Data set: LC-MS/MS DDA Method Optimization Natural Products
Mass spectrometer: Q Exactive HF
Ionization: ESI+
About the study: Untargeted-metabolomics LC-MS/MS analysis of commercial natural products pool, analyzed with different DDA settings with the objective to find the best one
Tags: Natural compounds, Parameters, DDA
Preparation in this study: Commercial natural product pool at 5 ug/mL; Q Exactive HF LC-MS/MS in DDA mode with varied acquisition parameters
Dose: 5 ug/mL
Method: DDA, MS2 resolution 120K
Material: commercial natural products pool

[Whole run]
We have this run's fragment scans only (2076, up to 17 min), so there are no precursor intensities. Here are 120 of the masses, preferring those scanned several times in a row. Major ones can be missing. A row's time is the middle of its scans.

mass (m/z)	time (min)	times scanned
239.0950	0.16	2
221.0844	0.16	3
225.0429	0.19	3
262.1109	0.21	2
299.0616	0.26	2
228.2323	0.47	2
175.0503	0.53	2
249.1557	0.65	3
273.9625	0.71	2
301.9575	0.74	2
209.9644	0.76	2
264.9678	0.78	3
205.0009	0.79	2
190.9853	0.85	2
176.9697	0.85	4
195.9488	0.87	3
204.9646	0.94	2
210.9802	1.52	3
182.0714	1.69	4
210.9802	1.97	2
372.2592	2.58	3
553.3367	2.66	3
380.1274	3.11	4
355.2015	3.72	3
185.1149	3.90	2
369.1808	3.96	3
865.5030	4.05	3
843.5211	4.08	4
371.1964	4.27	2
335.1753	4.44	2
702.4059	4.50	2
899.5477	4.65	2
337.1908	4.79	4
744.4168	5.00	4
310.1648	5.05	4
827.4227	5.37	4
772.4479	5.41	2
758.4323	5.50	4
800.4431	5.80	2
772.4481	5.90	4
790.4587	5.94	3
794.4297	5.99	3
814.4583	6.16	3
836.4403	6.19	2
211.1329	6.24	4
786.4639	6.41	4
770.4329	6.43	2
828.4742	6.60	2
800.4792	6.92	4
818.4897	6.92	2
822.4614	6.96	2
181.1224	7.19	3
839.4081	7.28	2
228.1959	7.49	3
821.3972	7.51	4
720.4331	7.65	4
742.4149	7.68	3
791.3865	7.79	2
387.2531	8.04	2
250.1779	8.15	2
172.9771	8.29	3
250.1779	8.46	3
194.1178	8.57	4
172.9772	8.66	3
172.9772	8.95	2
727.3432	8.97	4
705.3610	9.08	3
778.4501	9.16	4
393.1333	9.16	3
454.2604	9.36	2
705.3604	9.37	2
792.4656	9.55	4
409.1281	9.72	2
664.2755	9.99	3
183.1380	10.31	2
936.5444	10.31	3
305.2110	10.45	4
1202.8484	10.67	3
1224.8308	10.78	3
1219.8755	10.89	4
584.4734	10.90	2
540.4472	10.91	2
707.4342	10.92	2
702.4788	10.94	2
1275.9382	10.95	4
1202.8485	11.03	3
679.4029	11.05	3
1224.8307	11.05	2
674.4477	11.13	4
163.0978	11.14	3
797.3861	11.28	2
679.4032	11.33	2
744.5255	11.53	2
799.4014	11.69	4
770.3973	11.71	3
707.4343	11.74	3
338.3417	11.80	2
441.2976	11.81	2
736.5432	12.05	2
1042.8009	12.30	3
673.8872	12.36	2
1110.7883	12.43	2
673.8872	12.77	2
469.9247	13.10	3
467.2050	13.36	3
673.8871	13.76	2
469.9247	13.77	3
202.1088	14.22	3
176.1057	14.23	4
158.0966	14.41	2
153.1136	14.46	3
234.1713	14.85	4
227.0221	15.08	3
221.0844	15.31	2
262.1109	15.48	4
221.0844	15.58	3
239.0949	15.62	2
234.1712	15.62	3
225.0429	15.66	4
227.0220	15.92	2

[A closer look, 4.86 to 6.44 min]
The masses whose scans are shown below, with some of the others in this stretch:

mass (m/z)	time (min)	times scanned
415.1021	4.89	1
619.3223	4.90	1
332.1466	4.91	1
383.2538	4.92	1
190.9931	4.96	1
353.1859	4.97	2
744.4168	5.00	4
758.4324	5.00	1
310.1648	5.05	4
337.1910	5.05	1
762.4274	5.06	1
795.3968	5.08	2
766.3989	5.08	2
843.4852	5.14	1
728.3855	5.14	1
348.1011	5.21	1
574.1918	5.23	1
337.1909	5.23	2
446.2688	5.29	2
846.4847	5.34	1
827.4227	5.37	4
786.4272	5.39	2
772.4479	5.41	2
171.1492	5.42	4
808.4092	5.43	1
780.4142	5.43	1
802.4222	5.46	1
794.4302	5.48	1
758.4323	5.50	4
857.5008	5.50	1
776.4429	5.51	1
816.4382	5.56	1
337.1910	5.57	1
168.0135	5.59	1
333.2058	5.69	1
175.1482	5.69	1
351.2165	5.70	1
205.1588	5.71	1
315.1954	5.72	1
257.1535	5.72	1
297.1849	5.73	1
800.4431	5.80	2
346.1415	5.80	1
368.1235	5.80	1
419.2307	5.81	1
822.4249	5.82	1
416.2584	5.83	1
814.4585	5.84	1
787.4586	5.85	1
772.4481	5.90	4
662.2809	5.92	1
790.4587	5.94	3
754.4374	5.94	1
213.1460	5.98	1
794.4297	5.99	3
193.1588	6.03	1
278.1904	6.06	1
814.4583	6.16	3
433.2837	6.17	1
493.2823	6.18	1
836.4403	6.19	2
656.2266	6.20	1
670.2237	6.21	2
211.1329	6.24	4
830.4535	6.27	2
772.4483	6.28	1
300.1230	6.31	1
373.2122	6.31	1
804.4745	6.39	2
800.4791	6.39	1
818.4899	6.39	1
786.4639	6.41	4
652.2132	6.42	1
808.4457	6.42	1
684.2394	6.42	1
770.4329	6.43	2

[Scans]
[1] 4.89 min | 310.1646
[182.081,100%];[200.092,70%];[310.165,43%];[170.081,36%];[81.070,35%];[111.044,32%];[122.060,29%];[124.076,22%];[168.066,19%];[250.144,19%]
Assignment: Ion formula C16H24NO5+; adduct and structure open. (p = 1.00). Class: Carboxylic acids and derivatives.
Peak formulas, by exact mass: 310.165 C16H24NO5+ (precursor); 250.144 C14H20NO3+ loss of C2H4O2; 200.092 C9H14NO4+; 182.081 C9H12NO3+; 170.081 C8H12NO3+; 168.066 C8H10NO3+; 124.076 C7H10NO+; 122.060 C7H8NO+; 111.044 C6H7O2+; 81.070 C6H9+

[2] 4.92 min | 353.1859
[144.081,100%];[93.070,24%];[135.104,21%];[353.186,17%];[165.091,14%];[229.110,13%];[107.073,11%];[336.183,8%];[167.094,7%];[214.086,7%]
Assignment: Ion formula C21H25N2O3+; adduct and structure open. (p = 1.00).
Peak formulas, by exact mass: 353.186 C21H25N2O3+ (precursor); 229.110 C14H15NO2+•; 214.086 C13H12NO2+; 165.091 C10H13O2+; 144.081 C10H10N+; 135.104 C9H13N+•; 107.073 C7H9N+•; 93.070 C7H9+

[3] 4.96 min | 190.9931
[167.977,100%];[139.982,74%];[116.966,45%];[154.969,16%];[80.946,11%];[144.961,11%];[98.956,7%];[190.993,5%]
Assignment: Reads as inorganic or metal-containing ion. (p = 0.80)

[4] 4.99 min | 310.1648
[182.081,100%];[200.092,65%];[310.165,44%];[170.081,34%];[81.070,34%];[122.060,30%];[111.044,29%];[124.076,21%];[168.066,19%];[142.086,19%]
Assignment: Ion formula C16H24NO5+; adduct and structure open. (p = 1.00). Class: Carboxylic acids and derivatives.
Peak formulas, by exact mass: 310.165 C16H24NO5+ (precursor); 200.092 C9H14NO4+; 182.081 C9H12NO3+; 170.081 C8H12NO3+; 168.066 C8H10NO3+; 142.086 C7H12NO2+; 124.076 C7H10NO+; 122.060 C7H8NO+; 111.044 C6H7O2+; 81.070 C6H9+

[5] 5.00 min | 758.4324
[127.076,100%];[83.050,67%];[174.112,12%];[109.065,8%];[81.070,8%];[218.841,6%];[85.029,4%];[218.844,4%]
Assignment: Likely formula C38H63NO14 ([M+H]+, ion C38H64NO14+). (p = 0.96).
Structure candidates for C38H63NO14 [M+H]+, most likely first: Leucomycin A7, CCC(=O)OC1C(C)OC(OC2C(C)OC(OC3C(CC=O)CC(C)C(O)C=CC=CCC(C)OC(=O)CC(O)C3OC)C(O)C2N(C)C)CC1(C)O, p=0.16; CCC(=O)OC1C=CC=CCC(C)OC(=O)CC(O)C(OC)C(OC2OC(C)C(OC3CC(C)(O)C(O)C(C)O3)C(N(C)C)C2O)C(CC=O)CC1C, p=0.03; something else, p=0.81
Peak formulas, by exact mass: 174.112 C8H16NO3+; 127.076 C7H11O2+; 109.065 C7H9O+; 85.029 C4H5O2+; 83.050 C5H7O+; 81.070 C6H9+

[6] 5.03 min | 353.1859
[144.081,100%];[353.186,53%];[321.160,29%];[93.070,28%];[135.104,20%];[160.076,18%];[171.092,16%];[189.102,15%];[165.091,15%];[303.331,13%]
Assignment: Likely formula C21H24N2O3 ([M+H]+, ion C21H25N2O3+). (p = 0.78).
Peak formulas, by exact mass: 353.186 C21H25N2O3+ (precursor); 321.160 C20H21N2O2+ loss of CH4O; 189.102 C11H13N2O+; 171.092 C11H11N2+; 165.091 C10H13O2+; 160.076 C10H10NO+; 144.081 C10H10N+; 135.104 C9H13N+•; 93.070 C7H9+

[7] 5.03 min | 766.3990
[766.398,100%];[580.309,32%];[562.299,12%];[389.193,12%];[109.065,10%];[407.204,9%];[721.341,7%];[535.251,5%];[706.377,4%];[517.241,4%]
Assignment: Likely formula C37H61NO14 ([M+Na]+, ion C37H61NNaO14+). (p = 0.96). Class: Organooxygen compounds.
Structure candidates for C37H61NO14 [M+Na]+, most likely first: Leucomycin A9, COC1C(O)CC(=O)OC(C)CC=CC=CC(O)C(C)CC(CC=O)C1OC1OC(C)C(OC2CC(C)(O)C(OC(C)=O)C(C)O2)C(N(C)C)C1O, p=0.44; COC1C(O)CC(=O)OC(C)CC=CC=CC(O)C(C)CC(CC=O)C1OC1OC(C)C(OC2CC(C)(OC(C)=O)C(O)C(C)O2)C(N(C)C)C1O, p=0.06; COC1C(O)CC(=O)OC(C)CC=CC=CC(O)C(C)CC(C(C)=O)C1OC1OC(C)C(OC2CC(C)(O)C(OC(C)=O)C(C)O2)C(N(C)C)C1O (in silico), p=0.03; something else, p=0.47
Peak formulas, by exact mass: 766.398 C37H61NNaO14+ (precursor); 721.341 C35H54NaO14+ loss of C2H7N; 706.377 C35H57NNaO12+ loss of C2H4O2; 580.309 C28H47NNaO10+; 562.299 C28H45NNaO9+; 535.251 C26H40NaO10+; 517.241 C26H38NaO9+; 407.204 C20H32NaO7+; 389.193 C20H30NaO6+; 109.065 C7H9O+

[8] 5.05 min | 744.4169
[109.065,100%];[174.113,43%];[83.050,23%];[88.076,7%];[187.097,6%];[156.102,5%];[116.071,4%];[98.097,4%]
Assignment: Comes out with scan 7, and together they fit one molecule, C37H61NO14, as [M+Na]+ there and [M+H]+ here. Tentatively Leucomycin A9, COC1C(O)CC(=O)OC(C)CC=CC=CC(O)C(C)CC(CC=O)C1OC1OC(C)C(OC2CC(C)(O)C(OC(C)=O)C(C)O2)C(N(C)C)C1O (C37H61NO14, [M+H]+). (p = 0.69).
Structure candidates for C37H61NO14 [M+H]+, most likely first: Leucomycin A9, COC1C(O)CC(=O)OC(C)CC=CC=CC(O)C(C)CC(CC=O)C1OC1OC(C)C(OC2CC(C)(O)C(OC(C)=O)C(C)O2)C(N(C)C)C1O, p=0.69; COC1C(OC(C)=O)CC(=O)OC(C)CC=CC=CC(O)C(C)CC(CC=O)C1OC1OC(C)C(OC2CC(C)(O)C(O)C(C)O2)C(N(C)C)C1O, p=0.04; something else, p=0.27
Peak formulas, by exact mass: 187.097 C9H15O4+; 174.113 C8H16NO3+; 156.102 C8H14NO2+; 116.071 C5H10NO2+; 109.065 C7H9O+; 98.097 C6H12N+; 88.076 C4H10NO+; 83.050 C5H7O+

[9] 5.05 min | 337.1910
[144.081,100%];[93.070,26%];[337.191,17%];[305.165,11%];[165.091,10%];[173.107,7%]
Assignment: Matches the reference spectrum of Catharanthine. Formula C21H24N2O2, ion [M+H]+, structure CCC1=CC2CN3CCc4c([nH]c5ccccc45)C(C(=O)OC)(C2)C13.
Peak formulas, by exact mass: 337.191 C21H25N2O2+ (precursor); 305.165 C20H21N2O+ loss of CH4O; 173.107 C11H13N2+; 165.091 C10H13O2+; 144.081 C10H10N+; 93.070 C7H9+

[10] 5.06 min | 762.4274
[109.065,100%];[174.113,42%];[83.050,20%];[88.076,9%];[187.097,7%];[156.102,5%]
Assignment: Ion formula C37H64NO15+; adduct and structure open. (p = 0.99).
Peak formulas, by exact mass: 187.097 C9H15O4+; 174.113 C8H16NO3+; 156.102 C8H14NO2+; 109.065 C7H9O+; 88.076 C4H10NO+; 83.050 C5H7O+

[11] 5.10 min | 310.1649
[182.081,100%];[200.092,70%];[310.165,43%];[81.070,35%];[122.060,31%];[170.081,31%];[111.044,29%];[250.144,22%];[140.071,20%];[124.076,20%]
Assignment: Ion formula C16H24NO5+; adduct and structure open. (p = 1.00). Class: Carboxylic acids and derivatives.
Peak formulas, by exact mass: 310.165 C16H24NO5+ (precursor); 250.144 C14H20NO3+ loss of C2H4O2; 200.092 C9H14NO4+; 182.081 C9H12NO3+; 170.081 C8H12NO3+; 140.071 C7H10NO2+; 124.076 C7H10NO+; 122.060 C7H8NO+; 111.044 C6H7O2+; 81.070 C6H9+

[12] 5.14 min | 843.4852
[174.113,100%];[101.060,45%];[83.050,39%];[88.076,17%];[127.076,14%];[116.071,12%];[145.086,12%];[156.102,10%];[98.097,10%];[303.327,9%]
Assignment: Ion formula C42H71N2O15+; adduct and structure open. (p = 0.98).
Peak formulas, by exact mass: 174.113 C8H16NO3+; 156.102 C8H14NO2+; 145.086 C7H13O3+; 127.076 C7H11O2+; 116.071 C5H10NO2+; 101.060 C5H9O2+; 98.097 C6H12N+; 88.076 C4H10NO+; 83.050 C5H7O+

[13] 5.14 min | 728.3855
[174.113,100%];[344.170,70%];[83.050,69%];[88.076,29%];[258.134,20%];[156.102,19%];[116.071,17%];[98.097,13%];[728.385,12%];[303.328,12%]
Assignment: Ion formula C36H58NO14+; adduct and structure open. (p = 0.99). Class: Organooxygen compounds.
Peak formulas, by exact mass: 728.385 C36H58NO14+ (precursor); 344.170 C16H26NO7+; 258.134 C12H20NO5+; 174.113 C8H16NO3+; 156.102 C8H14NO2+; 116.071 C5H10NO2+; 98.097 C6H12N+; 88.076 C4H10NO+; 83.050 C5H7O+

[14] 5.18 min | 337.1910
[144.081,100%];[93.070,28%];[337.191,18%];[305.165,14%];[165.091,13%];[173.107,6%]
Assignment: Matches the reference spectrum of Catharanthine. Formula C21H24N2O2, ion [M+H]+, structure CCC1=CC2CN3CCc4c([nH]c5ccccc45)C(C(=O)OC)(C2)C13. Belongs to Alkaloids and derivatives > Ibogan-type alkaloids.
Peak formulas, by exact mass: 337.191 C21H25N2O2+ (precursor); 305.165 C20H21N2O+ loss of CH4O; 173.107 C11H13N2+; 165.091 C10H13O2+; 144.081 C10H10N+; 93.070 C7H9+

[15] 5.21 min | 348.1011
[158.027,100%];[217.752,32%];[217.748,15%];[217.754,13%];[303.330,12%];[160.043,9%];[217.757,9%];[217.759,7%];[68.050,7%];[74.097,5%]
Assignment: Likely formula C16H17N3O4S ([M+H]+, ion C16H18N3O4S+). (p = 0.93). Class: Lactams.
Peak formulas, by exact mass: 160.043 C6H10NO2S+; 158.027 C6H8NO2S+; 74.097 C4H12N+; 68.050 C4H6N+

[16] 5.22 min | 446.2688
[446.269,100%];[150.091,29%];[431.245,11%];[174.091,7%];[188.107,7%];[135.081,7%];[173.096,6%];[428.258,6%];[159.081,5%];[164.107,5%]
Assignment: Ion formula probably C29H36NO3+. (p = 0.78).
Peak formulas, by exact mass: 446.269 C29H36NO3+ (precursor); 431.245 C28H33NO3+•; 428.258 C29H34NO2+ loss of H2O; 188.107 C12H14NO+; 174.091 C11H12NO+; 173.096 C12H13O+; 164.107 C10H14NO+; 159.081 C11H11O+; 150.091 C9H12NO+; 135.081 C9H11O+

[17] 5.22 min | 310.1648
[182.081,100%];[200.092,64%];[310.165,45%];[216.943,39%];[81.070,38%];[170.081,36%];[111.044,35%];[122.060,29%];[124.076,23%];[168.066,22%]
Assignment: Ion formula C16H24NO5+; adduct and structure open. (p = 1.00). Class: Carboxylic acids and derivatives.
Peak formulas, by exact mass: 310.165 C16H24NO5+ (precursor); 200.092 C9H14NO4+; 182.081 C9H12NO3+; 170.081 C8H12NO3+; 168.066 C8H10NO3+; 124.076 C7H10NO+; 122.060 C7H8NO+; 111.044 C6H7O2+; 81.070 C6H9+

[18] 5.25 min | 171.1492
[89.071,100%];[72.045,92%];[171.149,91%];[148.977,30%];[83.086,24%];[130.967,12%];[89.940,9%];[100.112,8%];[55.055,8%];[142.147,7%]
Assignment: Likely formula C9H18N2O ([M+H]+, ion C9H19N2O+). (p = 0.95).
Structure candidates for C9H18N2O [M+H]+, most likely first: 3-Cyclohexyl-1,1-dimethylurea, CN(C)C(=O)NC1CCCCC1, p=0.28; something else, p=0.72
Peak formulas, by exact mass: 171.149 C9H19N2O+ (precursor); 100.112 C6H14N+ loss of C3H5NO; 89.071 C3H9N2O+ loss of C6H10; 83.086 C6H11+ loss of C3H8N2O; 72.045 C3H6NO+ loss of C6H13N; 55.055 C4H7+

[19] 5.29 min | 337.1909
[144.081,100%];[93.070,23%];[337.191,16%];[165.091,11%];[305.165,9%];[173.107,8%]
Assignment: Putatively Catharanthine (C21H24N2O2, [M+H]+): CCC1=CC2CN3CCc4c([nH]c5ccccc45)C(C(=O)OC)(C2)C13.
Peak formulas, by exact mass: 337.191 C21H25N2O2+ (precursor); 305.165 C20H21N2O+ loss of CH4O; 173.107 C11H13N2+; 165.091 C10H13O2+; 144.081 C10H10N+; 93.070 C7H9+

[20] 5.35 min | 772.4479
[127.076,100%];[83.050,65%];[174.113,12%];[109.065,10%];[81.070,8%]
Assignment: Ion formula C39H66NO14+; adduct and structure open. (p = 1.00).
Peak formulas, by exact mass: 174.113 C8H16NO3+; 127.076 C7H11O2+; 109.065 C7H9O+; 83.050 C5H7O+; 81.070 C6H9+

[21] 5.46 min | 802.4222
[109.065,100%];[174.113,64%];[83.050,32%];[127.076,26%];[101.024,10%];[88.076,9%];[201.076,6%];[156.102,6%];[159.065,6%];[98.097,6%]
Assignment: Ion formula C39H64NO16+; adduct and structure open. (p = 0.99). Class: Carboxylic acids and derivatives.
Peak formulas, by exact mass: 201.076 C9H13O5+; 174.113 C8H16NO3+; 159.065 C7H11O4+; 156.102 C8H14NO2+; 127.076 C7H11O2+; 109.065 C7H9O+; 101.024 C4H5O3+; 98.097 C6H12N+; 88.076 C4H10NO+; 83.050 C5H7O+

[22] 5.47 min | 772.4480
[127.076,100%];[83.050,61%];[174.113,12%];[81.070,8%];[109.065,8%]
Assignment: Ion formula C39H66NO14+; adduct and structure open. (p = 1.00).
Peak formulas, by exact mass: 174.113 C8H16NO3+; 127.076 C7H11O2+; 109.065 C7H9O+; 83.050 C5H7O+; 81.070 C6H9+

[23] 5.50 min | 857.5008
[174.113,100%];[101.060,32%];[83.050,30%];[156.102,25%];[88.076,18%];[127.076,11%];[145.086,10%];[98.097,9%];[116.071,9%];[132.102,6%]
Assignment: Likely formula C43H72N2O15 ([M+H]+, ion C43H73N2O15+). (p = 0.98).
Peak formulas, by exact mass: 174.113 C8H16NO3+; 156.102 C8H14NO2+; 145.086 C7H13O3+; 132.102 C6H14NO2+; 127.076 C7H11O2+; 116.071 C5H10NO2+; 101.060 C5H9O2+; 98.097 C6H12N+; 88.076 C4H10NO+; 83.050 C5H7O+

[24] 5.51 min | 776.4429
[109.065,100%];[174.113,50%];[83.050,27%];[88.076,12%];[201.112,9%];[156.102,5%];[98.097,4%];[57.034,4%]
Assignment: Ion formula C38H66NO15+; adduct and structure open. (p = 0.99).
Peak formulas, by exact mass: 201.112 C10H17O4+; 174.113 C8H16NO3+; 156.102 C8H14NO2+; 109.065 C7H9O+; 98.097 C6H12N+; 88.076 C4H10NO+; 83.050 C5H7O+; 57.034 C3H5O+

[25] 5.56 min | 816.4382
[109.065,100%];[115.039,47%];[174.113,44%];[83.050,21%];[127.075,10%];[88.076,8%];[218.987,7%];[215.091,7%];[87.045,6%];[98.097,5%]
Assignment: Ion formula C40H66NO16+; adduct and structure open. (p = 0.99).
Peak formulas, by exact mass: 215.091 C10H15O5+; 174.113 C8H16NO3+; 127.075 C7H11O2+; 115.039 C5H7O3+; 109.065 C7H9O+; 98.097 C6H12N+; 88.076 C4H10NO+; 87.045 C4H7O2+; 83.050 C5H7O+

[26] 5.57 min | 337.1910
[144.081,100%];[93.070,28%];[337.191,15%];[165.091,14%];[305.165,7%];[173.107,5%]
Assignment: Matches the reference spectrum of Catharanthine. Formula C21H24N2O2, ion [M+H]+, structure CCC1=CC2CN3CCc4c([nH]c5ccccc45)C(C(=O)OC)(C2)C13.
Peak formulas, by exact mass: 337.191 C21H25N2O2+ (precursor); 173.107 C11H13N2+; 165.091 C10H13O2+; 144.081 C10H10N+; 93.070 C7H9+

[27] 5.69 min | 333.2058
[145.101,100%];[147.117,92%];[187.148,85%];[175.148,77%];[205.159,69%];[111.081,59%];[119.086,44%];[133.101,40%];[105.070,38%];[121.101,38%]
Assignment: Ion formula C20H29O4+; adduct and structure open. (p = 1.00).
Peak formulas, by exact mass: 205.159 C14H21O+; 187.148 C14H19+; 175.148 C13H19+; 147.117 C11H15+; 145.101 C11H13+; 133.101 C10H13+; 121.101 C9H13+; 119.086 C9H11+; 111.081 C7H11O+; 105.070 C8H9+

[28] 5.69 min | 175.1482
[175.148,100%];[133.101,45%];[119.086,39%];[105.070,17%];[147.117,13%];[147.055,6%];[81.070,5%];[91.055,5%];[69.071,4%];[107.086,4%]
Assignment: Ion formula C13H19+; adduct and structure open. (p = 1.00).
Structure candidates for C13H20O [M+H-H2O]+, most likely first: 2,5,5-trimethyl-1,3,6,7-tetrahydronaphthalen-2-ol, CC1(O)CC=C2C(=CCCC2(C)C)C1, p=0.12; CC1=CC2=CC(O)CC(C)(C)C2CC1 (in silico), p=0.03; something else, p=0.85
Peak formulas, by exact mass: 175.148 C13H19+ (precursor); 147.117 C11H15+ loss of C2H4; 133.101 C10H13+ loss of C3H6; 119.086 C9H11+ loss of C4H8; 107.086 C8H11+ loss of C5H8; 105.070 C8H9+ loss of C5H10; 91.055 C7H7+ loss of C6H12; 81.070 C6H9+ loss of C7H10; 69.071 C5H9+

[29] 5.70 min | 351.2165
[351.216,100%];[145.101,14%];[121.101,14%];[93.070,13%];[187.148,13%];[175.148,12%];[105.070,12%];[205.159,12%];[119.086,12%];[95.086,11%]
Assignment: Tentatively Andrographolide, C=C1CCC2C(C)(CO)C(O)CCC2(C)C1CC=C1C(=O)OCC1O (C20H30O5, [M+H]+). (p = 0.54).
Structure candidates for C20H30O5 [M+H]+, most likely first: Andrographolide, C=C1CCC2C(C)(CO)C(O)CCC2(C)C1CC=C1C(=O)OCC1O, p=0.54; CC12CCC3C(C)(CO)C(O)CCC3(C)C1CC(C1=CCOC1=O)O2, p=0.11; C=C1CCC2C(C(C)CC(O)C2(C)CO)C1CC=C1C(=O)OCC1O, p=0.06; C=C1CCC2C(C)(CO)C(O)CCC2(C)C1CC(O)C1=CCOC1=O, p=0.03; something else, p=0.26
Peak formulas, by exact mass: 351.216 C20H31O5+ (precursor); 205.159 C14H21O+; 187.148 C14H19+; 175.148 C13H19+; 145.101 C11H13+; 121.101 C9H13+; 119.086 C9H11+; 105.070 C8H9+; 95.086 C7H11+; 93.070 C7H9+

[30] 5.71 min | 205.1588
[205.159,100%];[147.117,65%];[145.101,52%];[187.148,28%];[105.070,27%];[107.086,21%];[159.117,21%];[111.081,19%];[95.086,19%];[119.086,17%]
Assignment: Ion formula C14H21O+; adduct and structure open. (p = 1.00).
Peak formulas, by exact mass: 205.159 C14H21O+ (precursor); 187.148 C14H19+ loss of H2O; 159.117 C12H15+ loss of C2H6O; 147.117 C11H15+ loss of C3H6O; 145.101 C11H13+ loss of C3H8O; 119.086 C9H11+ loss of C5H10O; 111.081 C7H11O+ loss of C7H10; 107.086 C8H11+ loss of C6H10O; 105.070 C8H9+; 95.086 C7H11+

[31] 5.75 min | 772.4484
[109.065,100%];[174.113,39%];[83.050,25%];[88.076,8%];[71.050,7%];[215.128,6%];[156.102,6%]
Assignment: Level 3: related to the [M+H]+ ion of Turimycin H-5, COC1C(O)CC(=O)OC(C)CC=CC=CC(O)C(C)CC(CC=O)C1OC1OC(C)C(OC2CC(C)(O)C(OC(=O)CC(C)C)C(C)O2)C(N(C)C)C1O, with -CH2 (-14.0157 Da). 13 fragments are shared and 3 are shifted. That gives C39H65NO14 ([M+H]+). Likely change: one CH2 fewer (demethylated form or lower homolog).
Peak formulas, by exact mass: 215.128 C11H19O4+; 174.113 C8H16NO3+; 156.102 C8H14NO2+; 109.065 C7H9O+; 88.076 C4H10NO+; 83.050 C5H7O+; 71.050 C4H7O+

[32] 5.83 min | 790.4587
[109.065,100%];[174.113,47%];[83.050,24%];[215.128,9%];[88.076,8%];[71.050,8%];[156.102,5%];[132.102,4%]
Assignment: Ion formula C39H68NO15+; adduct and structure open. (p = 0.99). Class: Fatty Acyls.
Peak formulas, by exact mass: 215.128 C11H19O4+; 174.113 C8H16NO3+; 156.102 C8H14NO2+; 132.102 C6H14NO2+; 109.065 C7H9O+; 88.076 C4H10NO+; 83.050 C5H7O+; 71.050 C4H7O+

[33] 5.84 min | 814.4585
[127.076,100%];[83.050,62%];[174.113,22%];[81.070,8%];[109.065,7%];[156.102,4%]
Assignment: Neutral formula C41H67NO15 ([M+H]+); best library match midecamycin, SMILES CCC(=O)OC1CC(=O)OC(C)CC=CC=CC(O)C(C)CC(CC=O)C(OC2OC(C)C(OC3CC(C)(O)C(OC(=O)CC)C(C)O3)C(N(C)C)C2O)C1OC.
Peak formulas, by exact mass: 174.113 C8H16NO3+; 156.102 C8H14NO2+; 127.076 C7H11O2+; 109.065 C7H9O+; 83.050 C5H7O+; 81.070 C6H9+

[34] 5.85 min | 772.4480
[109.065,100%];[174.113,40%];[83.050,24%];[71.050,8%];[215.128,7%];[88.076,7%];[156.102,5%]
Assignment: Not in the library, but it fragments like Turimycin H-5 (COC1C(O)CC(=O)OC(C)CC=CC=CC(O)C(C)CC(CC=O)C1OC1OC(C)C(OC2CC(C)(O)C(OC(=O)CC(C)C)C(C)O2)C(N(C)C)C1O) offset by -14.0157 = -CH2. 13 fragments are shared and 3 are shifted. Formula C39H65NO14, [M+H]+. Likely change: one CH2 fewer (demethylated form or lower homolog).
Peak formulas, by exact mass: 215.128 C11H19O4+; 174.113 C8H16NO3+; 156.102 C8H14NO2+; 109.065 C7H9O+; 88.076 C4H10NO+; 83.050 C5H7O+; 71.050 C4H7O+

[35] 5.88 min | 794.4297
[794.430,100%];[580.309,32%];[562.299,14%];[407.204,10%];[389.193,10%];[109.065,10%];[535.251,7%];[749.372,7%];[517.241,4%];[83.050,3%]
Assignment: Likely formula C39H65NO14 ([M+Na]+, ion C39H65NNaO14+). (p = 0.99). Class: Organooxygen compounds.
Structure candidates for C39H65NO14 [M+Na]+, most likely first: Leucomycin A5, CCCC(=O)OC1C(C)OC(OC2C(C)OC(OC3C(CC=O)CC(C)C(O)C=CC=CCC(C)OC(=O)CC(O)C3OC)C(O)C2N(C)C)CC1(C)O, p=0.47; CCCC(=O)OC1(C)CC(OC2C(C)OC(OC3C(CC=O)CC(C)C(O)C=CC=CCC(C)OC(=O)CC(O)C3OC)C(O)C2N(C)C)OC(C)C1O, p=0.03; COC1C(O)CC(=O)OC(C)CC=CC=CC(O)C(C)CC(CC=O)C1OC1OC(C)C(OC2CC(C)(O)C(OC(=O)C(C)C)C(C)O2)C(N(C)C)C1O (in silico), p=0.03; something else, p=0.47
Peak formulas, by exact mass: 794.430 C39H65NNaO14+ (precursor); 749.372 C37H58NaO14+ loss of C2H7N; 580.309 C28H47NNaO10+; 562.299 C28H45NNaO9+; 535.251 C26H40NaO10+; 517.241 C26H38NaO9+; 407.204 C20H32NaO7+; 389.193 C20H30NaO6+; 109.065 C7H9O+; 83.050 C5H7O+

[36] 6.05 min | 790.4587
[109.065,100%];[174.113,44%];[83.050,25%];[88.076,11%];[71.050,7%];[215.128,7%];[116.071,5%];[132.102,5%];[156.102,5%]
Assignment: Ion formula C39H68NO15+; adduct and structure open. (p = 0.99).
Peak formulas, by exact mass: 215.128 C11H19O4+; 174.113 C8H16NO3+; 156.102 C8H14NO2+; 132.102 C6H14NO2+; 116.071 C5H10NO2+; 109.065 C7H9O+; 88.076 C4H10NO+; 83.050 C5H7O+; 71.050 C4H7O+

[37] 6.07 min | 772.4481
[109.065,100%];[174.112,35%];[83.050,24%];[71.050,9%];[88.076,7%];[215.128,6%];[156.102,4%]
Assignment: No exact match. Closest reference: Turimycin H-5, COC1C(O)CC(=O)OC(C)CC=CC=CC(O)C(C)CC(CC=O)C1OC1OC(C)C(OC2CC(C)(O)C(OC(=O)CC(C)C)C(C)O2)C(N(C)C)C1O ([M+H]+ 786.4634), shifted by -14.0157 (-CH2). 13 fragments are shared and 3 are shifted. Likely C39H65NO14, observed as [M+H]+. Most simply one CH2 fewer (demethylated form or lower homolog), position undetermined.
Peak formulas, by exact mass: 215.128 C11H19O4+; 174.112 C8H16NO3+; 156.102 C8H14NO2+; 109.065 C7H9O+; 88.076 C4H10NO+; 83.050 C5H7O+; 71.050 C4H7O+

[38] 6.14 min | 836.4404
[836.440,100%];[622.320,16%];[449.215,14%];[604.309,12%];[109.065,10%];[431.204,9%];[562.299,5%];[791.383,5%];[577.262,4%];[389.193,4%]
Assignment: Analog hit: josamycin | COC1C(OC(C)=O)CC(=O)OC(C)CC=CC=CC(O)C(C)CC(CC=O)C1OC1OC(C)C(OC2CC(C)(O)C(OC(=O)CC(C)C)C(C)O2)C(N(C)C)C1O | [M+Na]+ | delta -14.0157 | -CH2. 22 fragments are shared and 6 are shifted. Ion C41H67NNaO15+, neutral C41H67NO15. Suggests one CH2 fewer (demethylated form or lower homolog). The scaffold is a hypothesis.
Peak formulas, by exact mass: 836.440 C41H67NNaO15+ (precursor); 791.383 C39H60NaO15+ loss of C2H7N; 622.320 C30H49NNaO11+; 604.309 C30H47NNaO10+; 577.262 C28H42NaO11+; 562.299 C28H45NNaO9+; 449.215 C22H34NaO8+; 431.204 C22H32NaO7+; 389.193 C20H30NaO6+; 109.065 C7H9O+

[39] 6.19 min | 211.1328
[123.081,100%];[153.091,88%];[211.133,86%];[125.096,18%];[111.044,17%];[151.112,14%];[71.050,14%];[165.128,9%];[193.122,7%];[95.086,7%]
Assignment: Ion formula C12H19O3+; adduct and structure open. (p = 1.00).
Peak formulas, by exact mass: 211.133 C12H19O3+ (precursor); 193.122 C12H17O2+ loss of H2O; 165.128 C11H17O+ loss of CH2O2; 153.091 C9H13O2+ loss of C3H6O; 151.112 C10H15O+ loss of C2H4O2; 125.096 C8H13O+ loss of C4H6O2; 123.081 C8H11O+ loss of C4H8O2; 111.044 C6H7O2+; 95.086 C7H11+; 71.050 C4H7O+

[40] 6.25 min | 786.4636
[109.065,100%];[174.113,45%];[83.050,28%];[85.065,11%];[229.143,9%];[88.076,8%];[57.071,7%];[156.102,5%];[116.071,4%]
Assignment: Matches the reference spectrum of Turimycin H-5. Formula C40H67NO14, ion [M+H]+, structure COC1C(O)CC(=O)OC(C)CC=CC=CC(O)C(C)CC(CC=O)C1OC1OC(C)C(OC2CC(C)(O)C(OC(=O)CC(C)C)C(C)O2)C(N(C)C)C1O. Class: Organic oxygen compounds / Organooxygen compounds.
Peak formulas, by exact mass: 229.143 C12H21O4+ (piece *C1CC(C)(O)C(OC(=O)CC(C)C)C(C)O1); 174.113 C8H16NO3+; 156.102 C8H14NO2+; 116.071 C5H10NO2+; 109.065 C7H9O+; 88.076 C4H10NO+; 85.065 C5H9O+ (piece *C(=O)CC(C)C); 83.050 C5H7O+; 57.071 C4H9+ (piece *CC(C)C)

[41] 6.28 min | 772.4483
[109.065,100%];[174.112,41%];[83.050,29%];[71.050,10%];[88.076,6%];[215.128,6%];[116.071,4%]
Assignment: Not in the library, but it fragments like Turimycin H-5 (COC1C(O)CC(=O)OC(C)CC=CC=CC(O)C(C)CC(CC=O)C1OC1OC(C)C(OC2CC(C)(O)C(OC(=O)CC(C)C)C(C)O2)C(N(C)C)C1O) offset by -14.0157 = -CH2. (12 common, 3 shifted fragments) Formula C39H65NO14, [M+H]+. Reads as one CH2 fewer (demethylated form or lower homolog).
Peak formulas, by exact mass: 215.128 C11H19O4+; 174.112 C8H16NO3+; 116.071 C5H10NO2+; 109.065 C7H9O+; 88.076 C4H10NO+; 83.050 C5H7O+; 71.050 C4H7O+

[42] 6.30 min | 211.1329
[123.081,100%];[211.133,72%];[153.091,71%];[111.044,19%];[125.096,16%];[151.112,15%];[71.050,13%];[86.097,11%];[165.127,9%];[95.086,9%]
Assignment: Precursor ion composition C12H19O3+; no structure assigned.
Peak formulas, by exact mass: 211.133 C12H19O3+ (precursor); 165.127 C11H17O+ loss of CH2O2; 153.091 C9H13O2+ loss of C3H6O; 151.112 C10H15O+ loss of C2H4O2; 125.096 C8H13O+ loss of C4H6O2; 123.081 C8H11O+ loss of C4H8O2; 111.044 C6H7O2+; 95.086 C7H11+; 71.050 C4H7O+

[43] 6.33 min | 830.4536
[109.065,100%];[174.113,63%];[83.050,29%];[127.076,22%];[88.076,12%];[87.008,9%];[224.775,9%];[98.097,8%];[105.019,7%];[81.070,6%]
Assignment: Likely formula C41H67NO16 ([M+H]+, ion C41H68NO16+). (p = 0.97).
Peak formulas, by exact mass: 174.113 C8H16NO3+; 127.076 C7H11O2+; 109.065 C7H9O+; 105.019 C3H5O4+; 98.097 C6H12N+; 88.076 C4H10NO+; 87.008 C3H3O3+; 83.050 C5H7O+; 81.070 C6H9+

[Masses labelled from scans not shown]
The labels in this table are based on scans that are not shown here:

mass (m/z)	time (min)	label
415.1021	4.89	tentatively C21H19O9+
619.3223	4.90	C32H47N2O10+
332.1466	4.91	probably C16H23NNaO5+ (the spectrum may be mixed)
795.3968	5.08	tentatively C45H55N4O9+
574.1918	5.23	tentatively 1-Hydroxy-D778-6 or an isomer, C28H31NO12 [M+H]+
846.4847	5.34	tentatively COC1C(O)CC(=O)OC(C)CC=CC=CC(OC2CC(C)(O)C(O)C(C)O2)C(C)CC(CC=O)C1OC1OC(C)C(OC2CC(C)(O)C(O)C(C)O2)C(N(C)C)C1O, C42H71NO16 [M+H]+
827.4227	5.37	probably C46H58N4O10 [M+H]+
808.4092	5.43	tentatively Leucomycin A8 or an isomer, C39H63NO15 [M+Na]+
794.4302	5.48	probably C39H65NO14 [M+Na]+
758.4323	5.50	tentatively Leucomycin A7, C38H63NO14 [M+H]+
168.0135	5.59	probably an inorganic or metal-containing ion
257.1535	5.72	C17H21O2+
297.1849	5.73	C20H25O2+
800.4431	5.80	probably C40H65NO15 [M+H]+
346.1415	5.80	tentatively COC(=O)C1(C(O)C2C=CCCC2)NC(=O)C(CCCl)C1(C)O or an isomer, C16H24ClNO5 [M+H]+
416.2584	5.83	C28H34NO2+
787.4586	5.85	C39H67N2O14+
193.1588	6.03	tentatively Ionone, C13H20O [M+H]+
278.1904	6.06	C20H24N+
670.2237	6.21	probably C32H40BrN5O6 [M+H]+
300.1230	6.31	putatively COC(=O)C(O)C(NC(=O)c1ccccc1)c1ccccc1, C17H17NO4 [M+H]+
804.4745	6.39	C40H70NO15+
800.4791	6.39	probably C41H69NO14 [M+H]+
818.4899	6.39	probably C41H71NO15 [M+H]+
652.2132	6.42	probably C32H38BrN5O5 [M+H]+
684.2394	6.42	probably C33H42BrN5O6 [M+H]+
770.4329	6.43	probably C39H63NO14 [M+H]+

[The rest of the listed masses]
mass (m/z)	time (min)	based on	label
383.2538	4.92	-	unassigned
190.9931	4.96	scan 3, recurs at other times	probably an inorganic or metal-containing ion (perhaps background, or a peak's tail)
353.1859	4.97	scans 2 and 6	probably C21H24N2O3 [M+H]+
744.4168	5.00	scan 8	tentatively Leucomycin A9, C37H61NO14 [M+H]+
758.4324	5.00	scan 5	probably C38H63NO14 [M+H]+
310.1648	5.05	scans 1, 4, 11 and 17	C16H24NO5+
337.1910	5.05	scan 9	putatively Catharanthine, C21H24N2O2 [M+H]+
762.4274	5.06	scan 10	C37H64NO15+
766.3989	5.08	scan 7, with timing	probably [M+Na]+ of the molecule that gives 744.4168 (tentatively Leucomycin A9)
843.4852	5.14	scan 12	C42H71N2O15+
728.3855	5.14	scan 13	C36H58NO14+
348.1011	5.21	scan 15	probably C16H17N3O4S [M+H]+
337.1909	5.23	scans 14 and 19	putatively Catharanthine, C21H24N2O2 [M+H]+
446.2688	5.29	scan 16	tentatively C29H36NO3+
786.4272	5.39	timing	probably [M+H]+ of the molecule that gives 808.4092 (tentatively Leucomycin A8 or an isomer)
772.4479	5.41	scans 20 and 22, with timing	probably [M+H]+ of the molecule that gives 794.4302 (C39H65NO14)
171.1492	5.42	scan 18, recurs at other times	probably C9H18N2O [M+H]+ (perhaps background, or a peak's tail)
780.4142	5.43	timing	probably [M+Na]+ of the molecule that gives 758.4323 (tentatively Leucomycin A7)
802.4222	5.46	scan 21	C39H64NO16+
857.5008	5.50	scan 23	probably C43H72N2O15 [M+H]+
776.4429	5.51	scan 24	C38H66NO15+
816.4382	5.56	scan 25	C40H66NO16+
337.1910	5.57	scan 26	putatively Catharanthine, C21H24N2O2 [M+H]+
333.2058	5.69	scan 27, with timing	probably [M+H-H2O]+ of the molecule that gives 351.2165 (tentatively Andrographolide)
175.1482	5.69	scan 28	C13H19+
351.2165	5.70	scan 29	tentatively Andrographolide, C20H30O5 [M+H]+
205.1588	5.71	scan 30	C14H21O+
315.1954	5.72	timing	probably [M+H-2H2O]+ of the molecule that gives 351.2165 (tentatively Andrographolide)
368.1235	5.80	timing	probably [M+Na]+ of the molecule that gives 346.1415 (tentatively COC(=O)C1(C(O)C2C=CCCC2)NC(=O)C(CCCl)C1(C)O or an isomer)
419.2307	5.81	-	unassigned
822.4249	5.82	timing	probably [M+Na]+ of the molecule that gives 800.4431 (C40H65NO15)
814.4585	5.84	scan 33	putatively midecamycin, C41H67NO15 [M+H]+
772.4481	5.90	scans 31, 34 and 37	probably C39H65NO14 [M+H]+
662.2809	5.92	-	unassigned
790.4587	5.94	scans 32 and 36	C39H68NO15+
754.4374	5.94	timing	probably [M+H-H2O]+ of the molecule that gives 794.4297 (C39H65NO14)
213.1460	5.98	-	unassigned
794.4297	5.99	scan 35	probably C39H65NO14 [M+Na]+
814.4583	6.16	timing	probably [M+H]+ of the molecule that gives 836.4403 (C41H67NO15)
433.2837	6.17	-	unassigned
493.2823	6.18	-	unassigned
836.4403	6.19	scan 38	probably C41H67NO15 [M+Na]+
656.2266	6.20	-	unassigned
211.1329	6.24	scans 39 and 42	C12H19O3+
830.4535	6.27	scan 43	probably C41H67NO16 [M+H]+
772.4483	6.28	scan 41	probably C39H65NO14 [M+H]+
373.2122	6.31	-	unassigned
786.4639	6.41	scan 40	putatively Turimycin H-5, C40H67NO14 [M+H]+
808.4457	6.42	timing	probably [M+Na]+ of the molecule that gives 786.4639 (putatively Turimycin H-5)

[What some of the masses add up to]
- At 5.00 min, 2 masses probably come from one molecule, tentatively Leucomycin A9 (C37H61NO14): 744.4168 [M+H]+ and 766.3989 [M+Na]+.
- At 5.43 min, 2 masses probably come from one molecule, tentatively Leucomycin A8 or an isomer (C39H63NO15): 808.4092 [M+Na]+ and 786.4272 [M+H]+.
- At 5.48 min, 2 masses probably come from one molecule, C39H65NO14: 794.4302 [M+Na]+ and 772.4479 [M+H]+.
- At 5.50 min, 2 masses probably come from one molecule, tentatively Leucomycin A7 (C38H63NO14): 758.4323 [M+H]+ and 780.4142 [M+Na]+.
- At 5.70 min, 3 masses probably come from one molecule, tentatively Andrographolide (C20H30O5): 351.2165 [M+H]+, 333.2058 [M+H-H2O]+ and 315.1954 [M+H-2H2O]+.
- At 5.80 min, 2 masses probably come from one molecule, C40H65NO15: 800.4431 [M+H]+ and 822.4249 [M+Na]+.
- At 5.80 min, 2 masses probably come from one molecule, tentatively COC(=O)C1(C(O)C2C=CCCC2)NC(=O)C(CCCl)C1(C)O or an isomer (C16H24ClNO5): 346.1415 [M+H]+ and 368.1235 [M+Na]+.
- At 5.99 min, 2 masses probably come from one molecule, C39H65NO14: 794.4297 [M+Na]+ and 754.4374 [M+H-H2O]+.
- At 6.19 min, 2 masses probably come from one molecule, C41H67NO15: 836.4403 [M+Na]+ and 814.4583 [M+H]+.
- At 6.41 min, 2 masses probably come from one molecule, putatively Turimycin H-5 (C40H67NO14): 786.4639 [M+H]+ and 808.4457 [M+Na]+.